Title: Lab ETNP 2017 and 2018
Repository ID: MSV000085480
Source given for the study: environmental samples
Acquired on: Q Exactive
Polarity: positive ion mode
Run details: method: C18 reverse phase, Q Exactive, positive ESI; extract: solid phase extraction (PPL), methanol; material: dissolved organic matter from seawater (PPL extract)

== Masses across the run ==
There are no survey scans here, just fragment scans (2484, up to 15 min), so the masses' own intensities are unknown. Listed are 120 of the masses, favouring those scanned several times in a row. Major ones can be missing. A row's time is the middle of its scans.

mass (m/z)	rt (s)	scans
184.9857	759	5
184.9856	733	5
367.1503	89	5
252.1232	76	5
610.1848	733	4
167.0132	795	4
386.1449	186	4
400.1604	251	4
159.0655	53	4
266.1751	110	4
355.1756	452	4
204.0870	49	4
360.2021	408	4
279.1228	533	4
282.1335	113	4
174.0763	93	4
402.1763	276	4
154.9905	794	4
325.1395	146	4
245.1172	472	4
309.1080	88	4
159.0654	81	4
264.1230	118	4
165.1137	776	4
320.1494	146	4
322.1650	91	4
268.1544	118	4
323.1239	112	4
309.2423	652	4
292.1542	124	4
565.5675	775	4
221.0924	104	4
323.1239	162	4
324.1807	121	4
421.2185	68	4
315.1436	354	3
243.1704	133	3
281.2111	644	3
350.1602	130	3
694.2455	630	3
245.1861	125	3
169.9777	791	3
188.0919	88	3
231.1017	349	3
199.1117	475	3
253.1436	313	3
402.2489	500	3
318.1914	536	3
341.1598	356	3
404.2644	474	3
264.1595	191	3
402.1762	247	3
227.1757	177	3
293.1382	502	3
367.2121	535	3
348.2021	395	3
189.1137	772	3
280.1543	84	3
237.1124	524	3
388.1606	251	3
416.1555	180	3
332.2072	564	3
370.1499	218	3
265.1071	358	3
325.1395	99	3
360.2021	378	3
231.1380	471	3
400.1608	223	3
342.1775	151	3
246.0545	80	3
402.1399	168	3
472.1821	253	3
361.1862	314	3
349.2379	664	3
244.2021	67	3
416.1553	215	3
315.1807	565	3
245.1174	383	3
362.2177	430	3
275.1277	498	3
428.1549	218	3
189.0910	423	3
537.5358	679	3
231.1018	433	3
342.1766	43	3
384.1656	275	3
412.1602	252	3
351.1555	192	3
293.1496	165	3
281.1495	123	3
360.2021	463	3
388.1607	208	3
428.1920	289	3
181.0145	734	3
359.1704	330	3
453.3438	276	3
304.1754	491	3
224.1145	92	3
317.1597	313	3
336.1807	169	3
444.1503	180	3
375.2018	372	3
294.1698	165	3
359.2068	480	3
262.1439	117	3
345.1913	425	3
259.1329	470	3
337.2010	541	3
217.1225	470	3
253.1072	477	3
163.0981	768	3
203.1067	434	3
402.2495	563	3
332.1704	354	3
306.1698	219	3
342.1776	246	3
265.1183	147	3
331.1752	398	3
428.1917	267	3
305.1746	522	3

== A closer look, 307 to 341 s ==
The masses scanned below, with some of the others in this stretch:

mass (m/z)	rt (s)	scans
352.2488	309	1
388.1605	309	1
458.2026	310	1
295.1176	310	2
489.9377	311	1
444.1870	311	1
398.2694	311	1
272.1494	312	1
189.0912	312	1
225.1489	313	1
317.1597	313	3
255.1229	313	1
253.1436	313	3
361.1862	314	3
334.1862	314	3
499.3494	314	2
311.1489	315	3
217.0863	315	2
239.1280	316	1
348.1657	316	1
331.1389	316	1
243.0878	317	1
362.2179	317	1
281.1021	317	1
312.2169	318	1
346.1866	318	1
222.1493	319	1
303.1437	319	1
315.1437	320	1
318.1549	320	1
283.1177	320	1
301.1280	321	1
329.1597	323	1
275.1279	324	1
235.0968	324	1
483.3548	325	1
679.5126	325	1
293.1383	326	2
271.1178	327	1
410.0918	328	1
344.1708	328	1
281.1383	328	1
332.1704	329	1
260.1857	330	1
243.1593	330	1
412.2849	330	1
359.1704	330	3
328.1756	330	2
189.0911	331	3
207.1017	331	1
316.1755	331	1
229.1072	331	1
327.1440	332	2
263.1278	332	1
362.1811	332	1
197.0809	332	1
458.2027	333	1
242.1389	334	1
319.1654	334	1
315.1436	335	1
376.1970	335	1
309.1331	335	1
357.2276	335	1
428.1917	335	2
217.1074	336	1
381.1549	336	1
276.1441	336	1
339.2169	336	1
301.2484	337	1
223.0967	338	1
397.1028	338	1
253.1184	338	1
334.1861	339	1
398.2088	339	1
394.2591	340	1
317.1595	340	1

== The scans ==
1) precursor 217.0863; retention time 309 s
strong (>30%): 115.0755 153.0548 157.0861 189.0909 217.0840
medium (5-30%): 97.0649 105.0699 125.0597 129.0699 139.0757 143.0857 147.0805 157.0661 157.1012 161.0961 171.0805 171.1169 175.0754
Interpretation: Composition C13H13O3+; not identified further. Estimated probability 0.99.
Peaks:
m/z 97.0649 C6H9O+ (C7H4O2 lost)
m/z 105.0699 C8H9+ (C5H4O3 lost)
m/z 125.0597 C7H9O2+ (C6H4O lost)
m/z 129.0699 C10H9+ (C3H4O3 lost)
m/z 143.0857 C11H11+ (C2H2O3 lost)
m/z 147.0805 C10H11O+ (C3H2O2 lost)
m/z 153.0548 C8H9O3+ (C5H4 lost)
m/z 161.0961 C11H13O+ (C2O2 lost)
m/z 171.0805 C12H11O+ (CH2O2 lost)
m/z 175.0754 C11H11O2+ (C2H2O lost)
m/z 189.0909 C12H13O2+ (CO lost)
m/z 217.0840 precursor

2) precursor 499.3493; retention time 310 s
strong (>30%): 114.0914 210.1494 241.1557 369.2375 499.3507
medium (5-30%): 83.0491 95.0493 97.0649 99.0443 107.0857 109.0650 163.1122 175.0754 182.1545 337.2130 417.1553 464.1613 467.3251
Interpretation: Ion C25H47N4O6+, likely [M+H]+ of C25H46N4O6; structure open. Estimated probability 0.89. Class: Fatty Acyls. A better scan would help confirm this.
Peaks:
m/z 83.0491 C5H7O+
m/z 95.0493 C6H7O+
m/z 97.0649 C6H9O+
m/z 99.0443 C5H7O2+
m/z 107.0857 C8H11+
m/z 109.0650 C7H9O+
m/z 114.0914 C6H12NO+
m/z 163.1122 C11H15O+
m/z 175.0754 C11H11O2+
m/z 182.1545 C11H20NO+
m/z 210.1494 C12H20NO2+
m/z 241.1557 C12H21N2O3+
m/z 337.2130 C18H29N2O4+ (C7H18N2O2 lost)
m/z 369.2375 C19H33N2O5+ (C6H14N2O lost)
m/z 499.3507 precursor

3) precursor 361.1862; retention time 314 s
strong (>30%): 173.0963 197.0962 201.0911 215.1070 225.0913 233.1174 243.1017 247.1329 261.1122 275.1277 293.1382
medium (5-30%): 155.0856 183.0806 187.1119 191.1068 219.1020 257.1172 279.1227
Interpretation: Ion C17H29O8+, likely [M+H]+ of C17H28O8; structure open. Estimated probability 0.96.
Peaks:
m/z 155.0856 C12H11+
m/z 173.0963 C12H13O+
m/z 183.0806 C13H11O+
m/z 187.1119 C13H15O+
m/z 191.1068 C12H15O2+
m/z 197.0962 C14H13O+
m/z 215.1070 C14H15O2+
m/z 233.1174 C14H17O3+
m/z 243.1017 C15H15O3+
m/z 247.1329 C15H19O3+
m/z 257.1172 C16H17O3+
m/z 261.1122 C15H17O4+
m/z 275.1277 C16H19O4+
m/z 279.1227 C15H19O5+
m/z 293.1382 C16H21O5+

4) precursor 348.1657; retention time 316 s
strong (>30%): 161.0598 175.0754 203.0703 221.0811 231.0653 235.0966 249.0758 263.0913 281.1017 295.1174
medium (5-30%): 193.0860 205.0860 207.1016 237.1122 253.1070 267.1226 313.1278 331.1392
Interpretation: Ion C15H26NO8+, likely [M+NH4]+ of C15H22O8; structure open. Estimated probability 1.00.
Peaks:
m/z 161.0598 C10H9O2+
m/z 175.0754 C11H11O2+
m/z 203.0703 C12H11O3+
m/z 205.0860 C12H13O3+
m/z 207.1016 C12H15O3+
m/z 221.0811 C12H13O4+
m/z 231.0653 C13H11O4+
m/z 235.0966 C13H15O4+
m/z 237.1122 C13H17O4+
m/z 249.0758 C13H13O5+
m/z 253.1070 C13H17O5+
m/z 263.0913 C14H15O5+
m/z 267.1226 C14H19O5+
m/z 281.1017 C14H17O6+
m/z 295.1174 C15H19O6+ (2 H2O + NH3 lost)
m/z 313.1278 C15H21O7+ (H2O + NH3 lost)
m/z 331.1392 C15H23O8+ (NH3 lost)

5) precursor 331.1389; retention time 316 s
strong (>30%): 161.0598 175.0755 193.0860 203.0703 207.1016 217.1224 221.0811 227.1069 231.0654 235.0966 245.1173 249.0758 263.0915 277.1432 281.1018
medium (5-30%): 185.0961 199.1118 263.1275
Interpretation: Comes out with scan 4, and together they fit one molecule, C15H22O8, as [M+NH4]+ there and [M+H]+ here. The ion is then C15H23O8+.
Peaks:
m/z 161.0598 C10H9O2+
m/z 175.0755 C11H11O2+
m/z 185.0961 C13H13O+
m/z 193.0860 C11H13O3+ (C4H10O5 lost)
m/z 199.1118 C14H15O+
m/z 203.0703 C12H11O3+
m/z 207.1016 C12H15O3+ (C3H8O5 lost)
m/z 217.1224 C14H17O2+
m/z 221.0811 C12H13O4+
m/z 231.0654 C13H11O4+
m/z 235.0966 C13H15O4+
m/z 249.0758 C13H13O5+
m/z 263.0915 C14H15O5+
m/z 281.1018 C14H17O6+

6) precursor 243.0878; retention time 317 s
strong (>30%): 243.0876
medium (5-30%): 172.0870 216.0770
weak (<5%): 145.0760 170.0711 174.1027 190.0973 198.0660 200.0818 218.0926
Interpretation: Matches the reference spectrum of lumichrome. Formula C12H10N4O2, ion [M+H]+, structure Cc1cc2nc3nc(O)nc(O)c3nc2cc1C.
Peaks:
m/z 172.0870 C10H10N3+ (C2HNO2 lost)
m/z 198.0660 C11H8N3O+ (CH3NO lost)
m/z 200.0818 C11H10N3O+ (HNCO lost)
m/z 216.0770 C11H10N3O2+ (HCN lost)
m/z 243.0876 precursor

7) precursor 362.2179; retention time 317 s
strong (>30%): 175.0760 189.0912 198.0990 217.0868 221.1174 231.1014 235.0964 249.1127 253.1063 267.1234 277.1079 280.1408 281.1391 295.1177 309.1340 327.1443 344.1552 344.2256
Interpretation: Probably not a sample metabolite as such: calcium adduct ion, CaC12H35N4O4Na+. Estimated probability 0.62.

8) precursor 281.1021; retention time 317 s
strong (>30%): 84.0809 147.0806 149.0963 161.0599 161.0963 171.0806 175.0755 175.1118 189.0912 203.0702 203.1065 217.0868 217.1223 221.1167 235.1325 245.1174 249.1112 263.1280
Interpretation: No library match. Formula: undetermined. Precursor loses CH2O2 + H2O to 217.0868. By mass alone: 149.0963 C10H13O+, 84.0809 C5H10N+.

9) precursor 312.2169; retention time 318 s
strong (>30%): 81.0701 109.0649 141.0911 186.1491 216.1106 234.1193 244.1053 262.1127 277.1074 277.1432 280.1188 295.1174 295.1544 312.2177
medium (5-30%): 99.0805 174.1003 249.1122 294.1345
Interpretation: Best ion formula, uncertain: C17H30NO4+. Much of the strong signal is not assigned to this ion.

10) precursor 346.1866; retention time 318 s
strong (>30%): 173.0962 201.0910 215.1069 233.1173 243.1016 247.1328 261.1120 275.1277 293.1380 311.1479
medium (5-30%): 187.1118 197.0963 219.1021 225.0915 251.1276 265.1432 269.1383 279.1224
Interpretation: Ion C16H28NO7+, likely [M+NH4]+ of C16H24O7; structure open. Estimated probability 0.96.
Peaks:
m/z 173.0962 C12H13O+
m/z 187.1118 C13H15O+
m/z 197.0963 C14H13O+
m/z 201.0910 C13H13O2+
m/z 215.1069 C14H15O2+
m/z 219.1021 C13H15O3+
m/z 233.1173 C14H17O3+
m/z 243.1016 C15H15O3+
m/z 247.1328 C15H19O3+
m/z 251.1276 C14H19O4+
m/z 261.1120 C15H17O4+
m/z 265.1432 C15H21O4+
m/z 269.1383 C14H21O5+ (C2H7NO2 lost)
m/z 275.1277 C16H19O4+
m/z 279.1224 C15H19O5+
m/z 293.1380 C16H21O5+ (2 H2O + NH3 lost)
m/z 311.1479 C16H23O6+ (H2O + NH3 lost)

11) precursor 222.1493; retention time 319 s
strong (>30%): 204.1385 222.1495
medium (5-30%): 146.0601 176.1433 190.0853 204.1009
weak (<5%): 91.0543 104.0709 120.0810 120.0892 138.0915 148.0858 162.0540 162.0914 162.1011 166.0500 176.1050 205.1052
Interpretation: Composition C13H20NO2+; not identified further. Estimated probability 0.99.
Peaks:
m/z 91.0543 C7H7+ (C6H13NO2 lost)
m/z 104.0709 C4H10NO2+ (C9H10 lost)
m/z 120.0810 C8H10N+ (C5H10O2 lost)
m/z 138.0915 C8H12NO+ (C5H8O lost)
m/z 162.0914 C10H12NO+ (C3H8O lost)
m/z 176.1433 C12H18N+ (CH2O2 lost)
m/z 204.1385 C13H18NO+ (H2O lost)
m/z 222.1495 precursor

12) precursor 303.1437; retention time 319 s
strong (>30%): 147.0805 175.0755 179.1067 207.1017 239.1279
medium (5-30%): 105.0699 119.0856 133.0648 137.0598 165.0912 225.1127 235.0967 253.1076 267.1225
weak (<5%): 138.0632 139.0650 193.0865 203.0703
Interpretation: Ion C14H23O7+, likely [M+H]+ of C14H22O7; structure open. Estimated probability 0.98.
Peaks:
m/z 105.0699 C8H9+ (C6H14O7 lost)
m/z 119.0856 C9H11+ (C5H12O7 lost)
m/z 133.0648 C9H9O+
m/z 137.0598 C8H9O2+ (C6H14O5 lost)
m/z 147.0805 C10H11O+
m/z 165.0912 C10H13O2+ (C4H10O5 lost)
m/z 175.0755 C11H11O2+
m/z 179.1067 C11H15O2+ (C3H8O5 lost)
m/z 193.0865 C11H13O3+
m/z 203.0703 C12H11O3+
m/z 207.1017 C12H15O3+
m/z 225.1127 C12H17O4+ (C2H6O3 lost)
m/z 235.0967 C13H15O4+
m/z 239.1279 C13H19O4+ (CH2O2 + H2O lost)
m/z 253.1076 C13H17O5+
m/z 267.1225 C14H19O5+ (2 H2O lost)

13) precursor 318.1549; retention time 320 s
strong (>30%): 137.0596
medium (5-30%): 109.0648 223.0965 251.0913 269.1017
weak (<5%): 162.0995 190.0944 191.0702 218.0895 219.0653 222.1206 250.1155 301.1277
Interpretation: Ion C14H24NO7+, likely [M+NH4]+ of C14H20O7; structure open. Estimated probability 0.99.
Possible structures for C14H20O7 [M+NH4]+ (probability):
COC12CC3OC(C)(C1O)C1(O2)C(C)OC(=O)CC31OC (0.14)
something else (0.86)
Peaks:
m/z 109.0648 C7H9O+
m/z 137.0596 C8H9O2+ (C6H15NO5 lost)
m/z 219.0653 C12H11O4+
m/z 223.0965 C12H15O4+
m/z 251.0913 C13H15O5+
m/z 269.1017 C13H17O6+

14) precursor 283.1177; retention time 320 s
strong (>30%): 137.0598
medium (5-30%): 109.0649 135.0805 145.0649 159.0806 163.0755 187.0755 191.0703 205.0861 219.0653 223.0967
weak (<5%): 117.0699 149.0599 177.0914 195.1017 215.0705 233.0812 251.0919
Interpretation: Ion C14H19O6+, likely [M+H]+ of C14H18O6; structure open. Estimated probability 0.85.
Peaks:
m/z 109.0649 C7H9O+ (C7H10O5 lost)
m/z 135.0805 C9H11O+ (C5H8O5 lost)
m/z 137.0598 C8H9O2+ (C6H10O4 lost)
m/z 145.0649 C10H9O+ (C4H10O5 lost)
m/z 159.0806 C11H11O+ (C3H8O5 lost)
m/z 163.0755 C10H11O2+ (C4H8O4 lost)
m/z 187.0755 C12H11O2+
m/z 191.0703 C11H11O3+ (C3H8O3 lost)
m/z 195.1017 C11H15O3+ (C3H4O3 lost)
m/z 205.0861 C12H13O3+ (C2H6O3 lost)
m/z 215.0705 C13H11O3+
m/z 219.0653 C12H11O4+
m/z 223.0967 C12H15O4+ (C2H4O2 lost)
m/z 233.0812 C13H13O4+
m/z 251.0919 C13H15O5+ (CH4O lost)

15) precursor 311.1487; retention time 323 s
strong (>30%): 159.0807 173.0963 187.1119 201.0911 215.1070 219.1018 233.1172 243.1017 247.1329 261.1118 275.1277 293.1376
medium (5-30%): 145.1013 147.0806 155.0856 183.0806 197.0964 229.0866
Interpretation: Composition C16H23O6+; not identified further. Estimated probability 1.00.
Peaks:
m/z 145.1013 C11H13+ (C5H10O6 lost)
m/z 147.0806 C10H11O+ (C6H12O5 lost)
m/z 155.0856 C12H11+
m/z 159.0807 C11H11O+ (C5H12O5 lost)
m/z 173.0963 C12H13O+ (C4H10O5 lost)
m/z 183.0806 C13H11O+
m/z 187.1119 C13H15O+ (C3H8O5 lost)
m/z 197.0964 C14H13O+
m/z 201.0911 C13H13O2+
m/z 215.1070 C14H15O2+
m/z 219.1018 C13H15O3+ (C3H8O3 lost)
m/z 229.0866 C14H13O3+
m/z 233.1172 C14H17O3+ (C2H6O3 lost)
m/z 243.1017 C15H15O3+
m/z 247.1329 C15H19O3+ (CH2O2 + H2O lost)
m/z 261.1118 C15H17O4+
m/z 275.1277 C16H19O4+ (2 H2O lost)
m/z 293.1376 C16H21O5+ (H2O lost)

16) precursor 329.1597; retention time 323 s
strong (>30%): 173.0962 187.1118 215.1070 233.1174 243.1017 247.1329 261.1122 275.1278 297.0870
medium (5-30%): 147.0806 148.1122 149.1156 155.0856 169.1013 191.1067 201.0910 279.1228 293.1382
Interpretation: Elutes with scan 10, and together they fit one molecule, C16H24O7, as [M+NH4]+ there and [M+H]+ here. So this ion is probably C16H25O7+.
Peaks:
m/z 147.0806 C10H11O+ (C6H14O6 lost)
m/z 155.0856 C12H11+
m/z 169.1013 C13H13+
m/z 173.0962 C12H13O+
m/z 187.1118 C13H15O+
m/z 191.1067 C12H15O2+ (C4H10O5 lost)
m/z 201.0910 C13H13O2+
m/z 215.1070 C14H15O2+
m/z 233.1174 C14H17O3+
m/z 243.1017 C15H15O3+
m/z 247.1329 C15H19O3+
m/z 261.1122 C15H17O4+
m/z 275.1278 C16H19O4+ (3 H2O lost)
m/z 279.1228 C15H19O5+
m/z 293.1382 C16H21O5+ (2 H2O lost)

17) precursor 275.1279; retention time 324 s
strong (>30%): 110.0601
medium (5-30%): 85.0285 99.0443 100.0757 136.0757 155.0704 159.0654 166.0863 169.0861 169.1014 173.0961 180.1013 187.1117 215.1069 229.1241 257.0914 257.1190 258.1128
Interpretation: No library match. Formula: undetermined. Precursor loses C2H4O2 to 215.1069. By mass alone: 169.1014 C13H13+, 155.0704 C8H11O3+, 136.0757 C8H10NO+, 110.0601 C6H8NO+, 100.0757 C5H10NO+, 99.0443 C5H7O2+, 85.0285 C4H5O2+.

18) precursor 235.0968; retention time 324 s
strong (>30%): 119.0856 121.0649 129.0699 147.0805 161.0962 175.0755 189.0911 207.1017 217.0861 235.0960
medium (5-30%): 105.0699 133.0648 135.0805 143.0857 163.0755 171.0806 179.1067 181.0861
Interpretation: Composition C13H15O4+; not identified further. Estimated probability 1.00.
Peaks:
m/z 105.0699 C8H9+ (C5H6O4 lost)
m/z 119.0856 C9H11+ (C4H4O4 lost)
m/z 121.0649 C8H9O+ (C5H6O3 lost)
m/z 129.0699 C10H9+ (C3H6O4 lost)
m/z 133.0648 C9H9O+ (C4H6O3 lost)
m/z 135.0805 C9H11O+ (C4H4O3 lost)
m/z 143.0857 C11H11+ (C2H4O4 lost)
m/z 147.0805 C10H11O+ (C3H4O3 lost)
m/z 161.0962 C11H13O+ (C2H2O3 lost)
m/z 163.0755 C10H11O2+ (C3H4O2 lost)
m/z 171.0806 C12H11O+ (CH2O2 + H2O lost)
m/z 175.0755 C11H11O2+ (C2H4O2 lost)
m/z 179.1067 C11H15O2+ (C2O2 lost)
m/z 181.0861 C10H13O3+ (C3H2O lost)
m/z 189.0911 C12H13O2+ (CH2O2 lost)
m/z 207.1017 C12H15O3+ (CO lost)
m/z 217.0861 C13H13O3+ (H2O lost)
m/z 235.0960 precursor

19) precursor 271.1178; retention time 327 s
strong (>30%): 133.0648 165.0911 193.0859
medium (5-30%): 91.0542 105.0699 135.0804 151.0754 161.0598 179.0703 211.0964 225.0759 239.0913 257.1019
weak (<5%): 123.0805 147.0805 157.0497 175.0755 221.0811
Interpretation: Composition C13H19O6+; not identified further. Estimated probability 1.00.
Peaks:
m/z 91.0542 C7H7+ (C6H12O6 lost)
m/z 105.0699 C8H9+ (C5H10O6 lost)
m/z 123.0805 C8H11O+ (C5H8O5 lost)
m/z 133.0648 C9H9O+ (C4H10O5 lost)
m/z 135.0804 C9H11O+ (C4H8O5 lost)
m/z 147.0805 C10H11O+ (C3H8O5 lost)
m/z 151.0754 C9H11O2+ (C4H8O4 lost)
m/z 157.0497 C7H9O4+ (C6H10O2 lost)
m/z 161.0598 C10H9O2+
m/z 165.0911 C10H13O2+ (C3H6O4 lost)
m/z 175.0755 C11H11O2+
m/z 179.0703 C10H11O3+ (C3H8O3 lost)
m/z 193.0859 C11H13O3+ (C2H6O3 lost)
m/z 211.0964 C11H15O4+ (C2H4O2 lost)
m/z 221.0811 C12H13O4+
m/z 225.0759 C11H13O5+ (C2H6O lost)
m/z 239.0913 C12H15O5+ (CH4O lost)
m/z 257.1019 C12H17O6+ (CH2 lost)

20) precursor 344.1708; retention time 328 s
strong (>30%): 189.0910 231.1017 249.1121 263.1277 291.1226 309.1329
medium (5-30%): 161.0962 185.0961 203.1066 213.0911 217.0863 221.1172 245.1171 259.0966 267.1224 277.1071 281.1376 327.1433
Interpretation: Ion C16H26NO7+, likely [M+NH4]+ of C16H22O7; structure open. Estimated probability 0.94.
Peaks:
m/z 161.0962 C11H13O+ (C5H13NO6 lost)
m/z 185.0961 C13H13O+
m/z 189.0910 C12H13O2+
m/z 203.1066 C13H15O2+
m/z 213.0911 C14H13O2+
m/z 217.0863 C13H13O3+
m/z 221.1172 C13H17O3+ (C3H9NO4 lost)
m/z 231.1017 C14H15O3+
m/z 245.1171 C15H17O3+
m/z 249.1121 C14H17O4+
m/z 259.0966 C15H15O4+
m/z 263.1277 C15H19O4+
m/z 267.1224 C14H19O5+ (C2H7NO2 lost)
m/z 277.1071 C15H17O5+
m/z 281.1376 C15H21O5+ (CH5NO2 lost)
m/z 291.1226 C16H19O5+ (2 H2O + NH3 lost)
m/z 309.1329 C16H21O6+ (H2O + NH3 lost)
m/z 327.1433 C16H23O7+ (NH3 lost)

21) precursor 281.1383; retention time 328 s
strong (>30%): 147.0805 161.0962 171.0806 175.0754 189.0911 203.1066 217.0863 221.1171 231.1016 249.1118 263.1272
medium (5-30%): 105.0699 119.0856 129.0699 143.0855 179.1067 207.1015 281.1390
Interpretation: Composition C15H21O5+; not identified further. Estimated probability 1.00.
Peaks:
m/z 105.0699 C8H9+ (C7H12O5 lost)
m/z 119.0856 C9H11+ (C6H10O5 lost)
m/z 129.0699 C10H9+ (C5H12O5 lost)
m/z 143.0855 C11H11+ (C4H10O5 lost)
m/z 147.0805 C10H11O+ (C5H10O4 lost)
m/z 161.0962 C11H13O+ (C4H8O4 lost)
m/z 171.0806 C12H11O+
m/z 175.0754 C11H11O2+ (C4H10O3 lost)
m/z 179.1067 C11H15O2+ (C4H6O3 lost)
m/z 189.0911 C12H13O2+ (C3H8O3 lost)
m/z 203.1066 C13H15O2+ (C2H6O3 lost)
m/z 207.1015 C12H15O3+ (C3H6O2 lost)
m/z 217.0863 C13H13O3+
m/z 221.1171 C13H17O3+ (C2H4O2 lost)
m/z 231.1016 C14H15O3+
m/z 249.1118 C14H17O4+ (CH4O lost)
m/z 263.1272 C15H19O4+ (H2O lost)
m/z 281.1390 precursor

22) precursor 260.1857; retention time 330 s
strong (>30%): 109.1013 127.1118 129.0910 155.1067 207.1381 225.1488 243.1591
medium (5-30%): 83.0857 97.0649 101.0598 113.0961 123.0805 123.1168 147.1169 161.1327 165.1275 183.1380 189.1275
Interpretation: Composition C13H26NO4+; not identified further. Estimated probability 1.00.
Peaks:
m/z 83.0857 C6H11+ (C7H15NO4 lost)
m/z 97.0649 C6H9O+ (C7H17NO3 lost)
m/z 101.0598 C5H9O2+ (C8H17NO2 lost)
m/z 109.1013 C8H13+ (C5H13NO4 lost)
m/z 113.0961 C7H13O+ (C6H13NO3 lost)
m/z 123.0805 C8H11O+
m/z 123.1168 C9H15+ (C4H11NO4 lost)
m/z 127.1118 C8H15O+ (C5H11NO3 lost)
m/z 129.0910 C7H13O2+ (C6H13NO2 lost)
m/z 147.1169 C11H15+
m/z 155.1067 C9H15O2+ (C4H11NO2 lost)
m/z 161.1327 C12H17+
m/z 165.1275 C11H17O+
m/z 183.1380 C11H19O2+ (C2H7NO2 lost)
m/z 189.1275 C13H17O+
m/z 207.1381 C13H19O2+ (2 H2O + NH3 lost)
m/z 225.1488 C13H21O3+ (H2O + NH3 lost)
m/z 243.1591 C13H23O4+ (NH3 lost)

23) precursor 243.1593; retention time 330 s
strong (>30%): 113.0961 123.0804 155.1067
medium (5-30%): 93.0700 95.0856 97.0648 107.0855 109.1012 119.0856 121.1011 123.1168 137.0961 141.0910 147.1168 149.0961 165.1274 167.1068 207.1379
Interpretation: Composition C13H23O4+; not identified further. Estimated probability 1.00.
Peaks:
m/z 93.0700 C7H9+ (C6H14O4 lost)
m/z 95.0856 C7H11+ (C6H12O4 lost)
m/z 97.0648 C6H9O+ (C7H14O3 lost)
m/z 107.0855 C8H11+ (C5H12O4 lost)
m/z 109.1012 C8H13+ (C5H10O4 lost)
m/z 113.0961 C7H13O+ (C6H10O3 lost)
m/z 119.0856 C9H11+
m/z 121.1011 C9H13+ (C4H10O4 lost)
m/z 123.0804 C8H11O+ (C5H12O3 lost)
m/z 123.1168 C9H15+ (C4H8O4 lost)
m/z 137.0961 C9H13O+ (C4H10O3 lost)
m/z 141.0910 C8H13O2+ (C5H10O2 lost)
m/z 147.1168 C11H15+
m/z 149.0961 C10H13O+
m/z 155.1067 C9H15O2+ (C4H8O2 lost)
m/z 165.1274 C11H17O+ (C2H6O3 lost)
m/z 167.1068 C10H15O2+ (C3H8O2 lost)
m/z 207.1379 C13H19O2+ (2 H2O lost)

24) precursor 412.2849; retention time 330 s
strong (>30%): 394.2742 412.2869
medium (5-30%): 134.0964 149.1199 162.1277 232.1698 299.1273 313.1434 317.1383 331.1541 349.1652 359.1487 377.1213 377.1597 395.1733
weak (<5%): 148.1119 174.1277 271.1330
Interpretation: Composition C26H38NO3+; not identified further. Estimated probability 1.00.
Peaks:
m/z 134.0964 C9H12N+
m/z 148.1119 C10H14N+
m/z 149.1199 C10H15N+•
m/z 162.1277 C11H16N+
m/z 174.1277 C12H16N+
m/z 232.1698 C15H22NO+ (C11H16O2 lost)
m/z 271.1330 C17H19O3+ (C9H19N lost)
m/z 394.2742 C26H36NO2+ (H2O lost)
m/z 412.2869 precursor

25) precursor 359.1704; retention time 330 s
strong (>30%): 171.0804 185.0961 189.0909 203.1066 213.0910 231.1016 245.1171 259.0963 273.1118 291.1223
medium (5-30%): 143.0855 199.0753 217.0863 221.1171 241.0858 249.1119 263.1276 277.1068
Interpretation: Ion C17H27O8+, likely [M+H]+ of C17H26O8; structure open. Estimated probability 0.95.
Peaks:
m/z 143.0855 C11H11+
m/z 171.0804 C12H11O+
m/z 185.0961 C13H13O+
m/z 189.0909 C12H13O2+
m/z 213.0910 C14H13O2+
m/z 221.1171 C13H17O3+ (C4H10O5 lost)
m/z 231.1016 C14H15O3+
m/z 241.0858 C15H13O3+
m/z 245.1171 C15H17O3+
m/z 249.1119 C14H17O4+
m/z 259.0963 C15H15O4+
m/z 263.1276 C15H19O4+
m/z 273.1118 C16H17O4+
m/z 277.1068 C15H17O5+
m/z 291.1223 C16H19O5+

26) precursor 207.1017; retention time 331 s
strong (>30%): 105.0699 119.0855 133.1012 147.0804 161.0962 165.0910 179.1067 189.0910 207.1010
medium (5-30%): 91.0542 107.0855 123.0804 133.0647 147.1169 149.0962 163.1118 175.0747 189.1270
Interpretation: Level 3: related to the [M+H]+ ion of Terrecyclic Acid, C=C1C(=O)CC2C3CCC(C(=O)O)C12CC3(C)C, with -C3H6 (-42.0470 Da). Formula C12H14O3, [M+H]+. The formula is firmer than the structure.
Peaks:
m/z 91.0542 C7H7+ (C5H8O3 lost)
m/z 105.0699 C8H9+ (C4H6O3 lost)
m/z 107.0855 C8H11+ (C4H4O3 lost)
m/z 119.0855 C9H11+ (C3H4O3 lost)
m/z 123.0804 C8H11O+ (C4H4O2 lost)
m/z 133.0647 C9H9O+ (C3H6O2 lost)
m/z 133.1012 C10H13+ (C2H2O3 lost)
m/z 147.0804 C10H11O+ (C2H4O2 lost)
m/z 161.0962 C11H13O+ (CH2O2 lost)
m/z 165.0910 C10H13O2+ (C2H2O lost)
m/z 175.0747 C11H11O2+ (CH4O lost)
m/z 179.1067 C11H15O2+ (CO lost)
m/z 189.0910 C12H13O2+ (H2O lost)
m/z 207.1010 precursor

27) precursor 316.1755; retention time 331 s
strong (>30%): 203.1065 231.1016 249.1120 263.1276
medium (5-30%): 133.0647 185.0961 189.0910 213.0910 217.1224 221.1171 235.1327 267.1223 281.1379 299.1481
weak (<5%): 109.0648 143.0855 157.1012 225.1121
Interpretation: Composition C15H26NO6+; not identified further. Estimated probability 1.00.
Peaks:
m/z 109.0648 C7H9O+
m/z 133.0647 C9H9O+
m/z 185.0961 C13H13O+
m/z 189.0910 C12H13O2+
m/z 203.1065 C13H15O2+
m/z 213.0910 C14H13O2+
m/z 217.1224 C14H17O2+
m/z 221.1171 C13H17O3+
m/z 231.1016 C14H15O3+
m/z 235.1327 C14H19O3+
m/z 249.1120 C14H17O4+
m/z 263.1276 C15H19O4+ (2 H2O + NH3 lost)
m/z 267.1223 C14H19O5+
m/z 281.1379 C15H21O5+ (H2O + NH3 lost)
m/z 299.1481 C15H23O6+ (NH3 lost)

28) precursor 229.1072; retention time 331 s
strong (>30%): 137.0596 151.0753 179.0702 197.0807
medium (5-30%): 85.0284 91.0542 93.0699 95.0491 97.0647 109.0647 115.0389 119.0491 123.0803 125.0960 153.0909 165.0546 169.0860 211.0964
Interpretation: Ion C11H17O5+, likely [M+H]+ of C11H16O5; structure open. Estimated probability 0.99.
Peaks:
m/z 85.0284 C4H5O2+ (C7H12O3 lost)
m/z 91.0542 C7H7+ (C4H10O5 lost)
m/z 93.0699 C7H9+ (C4H8O5 lost)
m/z 95.0491 C6H7O+ (C5H10O4 lost)
m/z 97.0647 C6H9O+ (C5H8O4 lost)
m/z 109.0647 C7H9O+ (C4H8O4 lost)
m/z 115.0389 C5H7O3+ (C6H10O2 lost)
m/z 119.0491 C8H7O+
m/z 123.0803 C8H11O+ (C3H6O4 lost)
m/z 125.0960 C8H13O+ (C3H4O4 lost)
m/z 137.0596 C8H9O2+ (C3H8O3 lost)
m/z 151.0753 C9H11O2+ (C2H6O3 lost)
m/z 153.0909 C9H13O2+ (C2H4O3 lost)
m/z 165.0546 C9H9O3+
m/z 169.0860 C9H13O3+ (C2H4O2 lost)
m/z 179.0702 C10H11O3+
m/z 197.0807 C10H13O4+ (CH4O lost)
m/z 211.0964 C11H15O4+ (H2O lost)

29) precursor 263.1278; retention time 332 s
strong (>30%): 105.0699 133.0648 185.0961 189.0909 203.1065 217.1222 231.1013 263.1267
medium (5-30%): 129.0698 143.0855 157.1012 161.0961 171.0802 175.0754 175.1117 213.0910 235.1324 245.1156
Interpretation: Composition C15H19O4+; not identified further. Estimated probability 1.00.
Peaks:
m/z 105.0699 C8H9+ (C7H10O4 lost)
m/z 129.0698 C10H9+ (C5H10O4 lost)
m/z 133.0648 C9H9O+ (C6H10O3 lost)
m/z 143.0855 C11H11+ (C4H8O4 lost)
m/z 157.1012 C12H13+ (C3H6O4 lost)
m/z 161.0961 C11H13O+ (C4H6O3 lost)
m/z 171.0802 C12H11O+ (C3H8O3 lost)
m/z 175.0754 C11H11O2+ (C4H8O2 lost)
m/z 175.1117 C12H15O+ (C3H4O3 lost)
m/z 185.0961 C13H13O+ (C2H6O3 lost)
m/z 189.0909 C12H13O2+ (C3H6O2 lost)
m/z 203.1065 C13H15O2+ (C2H4O2 lost)
m/z 213.0910 C14H13O2+
m/z 217.1222 C14H17O2+ (CH2O2 lost)
m/z 231.1013 C14H15O3+ (CH4O lost)
m/z 235.1324 C14H19O3+ (CO lost)
m/z 263.1267 precursor

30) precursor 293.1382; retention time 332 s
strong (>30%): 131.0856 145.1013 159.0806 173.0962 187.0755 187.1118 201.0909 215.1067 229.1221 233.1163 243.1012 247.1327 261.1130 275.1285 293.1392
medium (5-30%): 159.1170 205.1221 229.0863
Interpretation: Composition C16H21O5+; not identified further. Estimated probability 1.00.
Peaks:
m/z 131.0856 C10H11+ (C6H10O5 lost)
m/z 145.1013 C11H13+ (C5H8O5 lost)
m/z 159.0806 C11H11O+ (C5H10O4 lost)
m/z 159.1170 C12H15+ (C4H6O5 lost)
m/z 173.0962 C12H13O+ (C4H8O4 lost)
m/z 187.0755 C12H11O2+ (C4H10O3 lost)
m/z 187.1118 C13H15O+ (C3H6O4 lost)
m/z 201.0909 C13H13O2+ (C3H8O3 lost)
m/z 205.1221 C13H17O2+ (C3H4O3 lost)
m/z 215.1067 C14H15O2+ (C2H6O3 lost)
m/z 229.0863 C14H13O3+
m/z 229.1221 C15H17O2+ (CH2O2 + H2O lost)
m/z 243.1012 C15H15O3+
m/z 247.1327 C15H19O3+ (CH2O2 lost)
m/z 261.1130 C15H17O4+ (CH4O lost)
m/z 275.1285 C16H19O4+ (H2O lost)
m/z 293.1392 precursor

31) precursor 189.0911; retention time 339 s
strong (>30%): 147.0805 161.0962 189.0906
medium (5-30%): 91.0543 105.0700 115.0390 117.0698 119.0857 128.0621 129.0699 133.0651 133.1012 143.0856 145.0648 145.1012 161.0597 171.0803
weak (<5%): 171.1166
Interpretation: Comes out with scan 26, and the two masses fit one molecule, C12H14O3, as [M+H]+ there and [M+H-H2O]+ here. So this ion is probably C12H13O2+.
Peaks:
m/z 91.0543 C7H7+ (C5H6O2 lost)
m/z 105.0700 C8H9+ (C4H4O2 lost)
m/z 117.0698 C9H9+ (C3H4O2 lost)
m/z 119.0857 C9H11+ (C3H2O2 lost)
m/z 129.0699 C10H9+ (C2H4O2 lost)
m/z 133.0651 C9H9O+ (C3H4O lost)
m/z 133.1012 C10H13+ (C2O2 lost)
m/z 143.0856 C11H11+ (CH2O2 lost)
m/z 145.0648 C10H9O+ (C2H4O lost)
m/z 145.1012 C11H13+ (CO2 lost)
m/z 147.0805 C10H11O+ (C2H2O lost)
m/z 161.0597 C10H9O2+ (C2H4 lost)
m/z 161.0962 C11H13O+ (CO lost)
m/z 171.0803 C12H11O+ (H2O lost)
m/z 189.0906 precursor

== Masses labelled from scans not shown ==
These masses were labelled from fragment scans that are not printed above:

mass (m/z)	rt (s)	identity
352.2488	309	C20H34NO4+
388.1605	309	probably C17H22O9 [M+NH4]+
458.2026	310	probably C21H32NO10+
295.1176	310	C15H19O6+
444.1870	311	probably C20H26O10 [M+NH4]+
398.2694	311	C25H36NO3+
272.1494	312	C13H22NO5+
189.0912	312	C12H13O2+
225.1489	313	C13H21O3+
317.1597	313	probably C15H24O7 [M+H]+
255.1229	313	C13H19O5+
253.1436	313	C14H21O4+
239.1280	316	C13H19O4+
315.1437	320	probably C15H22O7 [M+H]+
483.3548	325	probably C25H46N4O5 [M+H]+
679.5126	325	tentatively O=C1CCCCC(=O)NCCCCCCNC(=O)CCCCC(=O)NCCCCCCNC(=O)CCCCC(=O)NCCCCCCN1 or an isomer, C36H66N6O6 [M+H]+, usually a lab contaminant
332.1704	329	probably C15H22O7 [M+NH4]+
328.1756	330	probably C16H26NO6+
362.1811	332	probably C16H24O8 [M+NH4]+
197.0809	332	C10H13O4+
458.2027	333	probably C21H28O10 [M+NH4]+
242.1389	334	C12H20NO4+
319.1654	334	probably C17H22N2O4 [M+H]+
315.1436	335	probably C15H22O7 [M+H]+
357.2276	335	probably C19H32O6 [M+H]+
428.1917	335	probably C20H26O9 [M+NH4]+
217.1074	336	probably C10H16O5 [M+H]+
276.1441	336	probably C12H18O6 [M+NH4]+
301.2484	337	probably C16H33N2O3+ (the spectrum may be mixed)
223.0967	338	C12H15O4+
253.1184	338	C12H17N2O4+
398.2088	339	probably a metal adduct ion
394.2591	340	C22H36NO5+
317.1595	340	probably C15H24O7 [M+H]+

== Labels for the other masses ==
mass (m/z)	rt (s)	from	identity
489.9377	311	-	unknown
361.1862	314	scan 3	probably C17H28O8 [M+H]+
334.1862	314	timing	probably [M+NH4]+ of the molecule that gives 317.1597 (C15H24O7)
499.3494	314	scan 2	probably C25H46N4O6 [M+H]+
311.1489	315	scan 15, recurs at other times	C16H23O6+ (perhaps background, or a peak's tail)
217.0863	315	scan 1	C13H13O3+
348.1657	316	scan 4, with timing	probably [M+NH4]+ of the molecule that gives 331.1389 (C15H22O8)
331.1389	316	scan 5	probably C15H22O8 [M+H]+
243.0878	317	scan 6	putatively lumichrome, C12H10N4O2 [M+H]+
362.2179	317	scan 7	probably a calcium adduct ion
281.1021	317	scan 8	unknown
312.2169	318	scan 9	tentatively C17H30NO4+ (the spectrum may be mixed)
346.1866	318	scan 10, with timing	probably [M+NH4]+ of the molecule that gives 329.1597 (C16H24O7)
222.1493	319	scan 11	C13H20NO2+
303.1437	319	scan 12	probably C14H22O7 [M+H]+
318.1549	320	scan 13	probably C14H20O7 [M+NH4]+
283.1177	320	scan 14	probably C14H18O6 [M+H]+
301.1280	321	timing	probably [M+H]+ of the molecule that gives 318.1549 (C14H20O7)
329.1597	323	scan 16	probably C16H24O7 [M+H]+
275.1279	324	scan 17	unknown
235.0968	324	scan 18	C13H15O4+
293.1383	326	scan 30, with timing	probably [M+H-2H2O]+ of the molecule that gives 329.1597 (C16H24O7)
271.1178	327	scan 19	C13H19O6+
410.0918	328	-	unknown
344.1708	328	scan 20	probably C16H22O7 [M+NH4]+
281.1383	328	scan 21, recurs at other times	C15H21O5+ (perhaps background, or a peak's tail)
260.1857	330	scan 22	C13H26NO4+
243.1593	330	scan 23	C13H23O4+
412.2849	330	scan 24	C26H38NO3+
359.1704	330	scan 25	probably C17H26O8 [M+H]+
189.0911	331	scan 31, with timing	probably [M+H-H2O]+ of the molecule that gives 207.1017 (C12H14O3)
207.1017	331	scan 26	probably C12H14O3 [M+H]+
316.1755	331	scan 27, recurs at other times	C15H26NO6+ (perhaps background, or a peak's tail)
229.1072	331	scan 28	probably C11H16O5 [M+H]+
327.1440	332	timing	probably [M+H-H2O]+ of the molecule that gives 362.1811 (C16H24O8)
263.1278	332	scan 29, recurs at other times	C15H19O4+ (perhaps background, or a peak's tail)
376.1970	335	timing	probably [M+NH4]+ of the molecule that gives 359.1704 (C17H26O8)
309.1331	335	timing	probably [M+H-2H2O]+ of the molecule that gives 362.1811 (C16H24O8)
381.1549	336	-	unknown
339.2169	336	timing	probably [M+H-H2O]+ of the molecule that gives 357.2276 (C19H32O6)
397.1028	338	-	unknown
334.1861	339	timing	probably [M+NH4]+ of the molecule that gives 317.1595 (C15H24O7)

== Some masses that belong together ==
- At 313 s, 2 masses probably come from one molecule, C15H24O7: 317.1597 [M+H]+ and 334.1862 [M+NH4]+.
- At 316 s, 2 masses probably come from one molecule, C15H22O8: 331.1389 [M+H]+ and 348.1657 [M+NH4]+.
- At 320 s, 2 masses probably come from one molecule, C14H20O7: 318.1549 [M+NH4]+ and 301.1280 [M+H]+.
- At 323 s, 3 masses probably come from one molecule, C16H24O7: 329.1597 [M+H]+, 346.1866 [M+NH4]+ and 293.1383 [M+H-2H2O]+.
- At 330 s, 2 masses probably come from one molecule, C17H26O8: 359.1704 [M+H]+ and 376.1970 [M+NH4]+.
- At 331 s, 2 masses probably come from one molecule, C12H14O3: 207.1017 [M+H]+ and 189.0911 [M+H-H2O]+.
- At 332 s, 3 masses probably come from one molecule, C16H24O8: 362.1811 [M+NH4]+, 327.1440 [M+H-H2O]+ and 309.1331 [M+H-2H2O]+.
- At 335 s, 2 masses probably come from one molecule, C19H32O6: 357.2276 [M+H]+ and 339.2169 [M+H-H2O]+.
- At 340 s, 2 masses probably come from one molecule, C15H24O7: 317.1595 [M+H]+ and 334.1861 [M+NH4]+.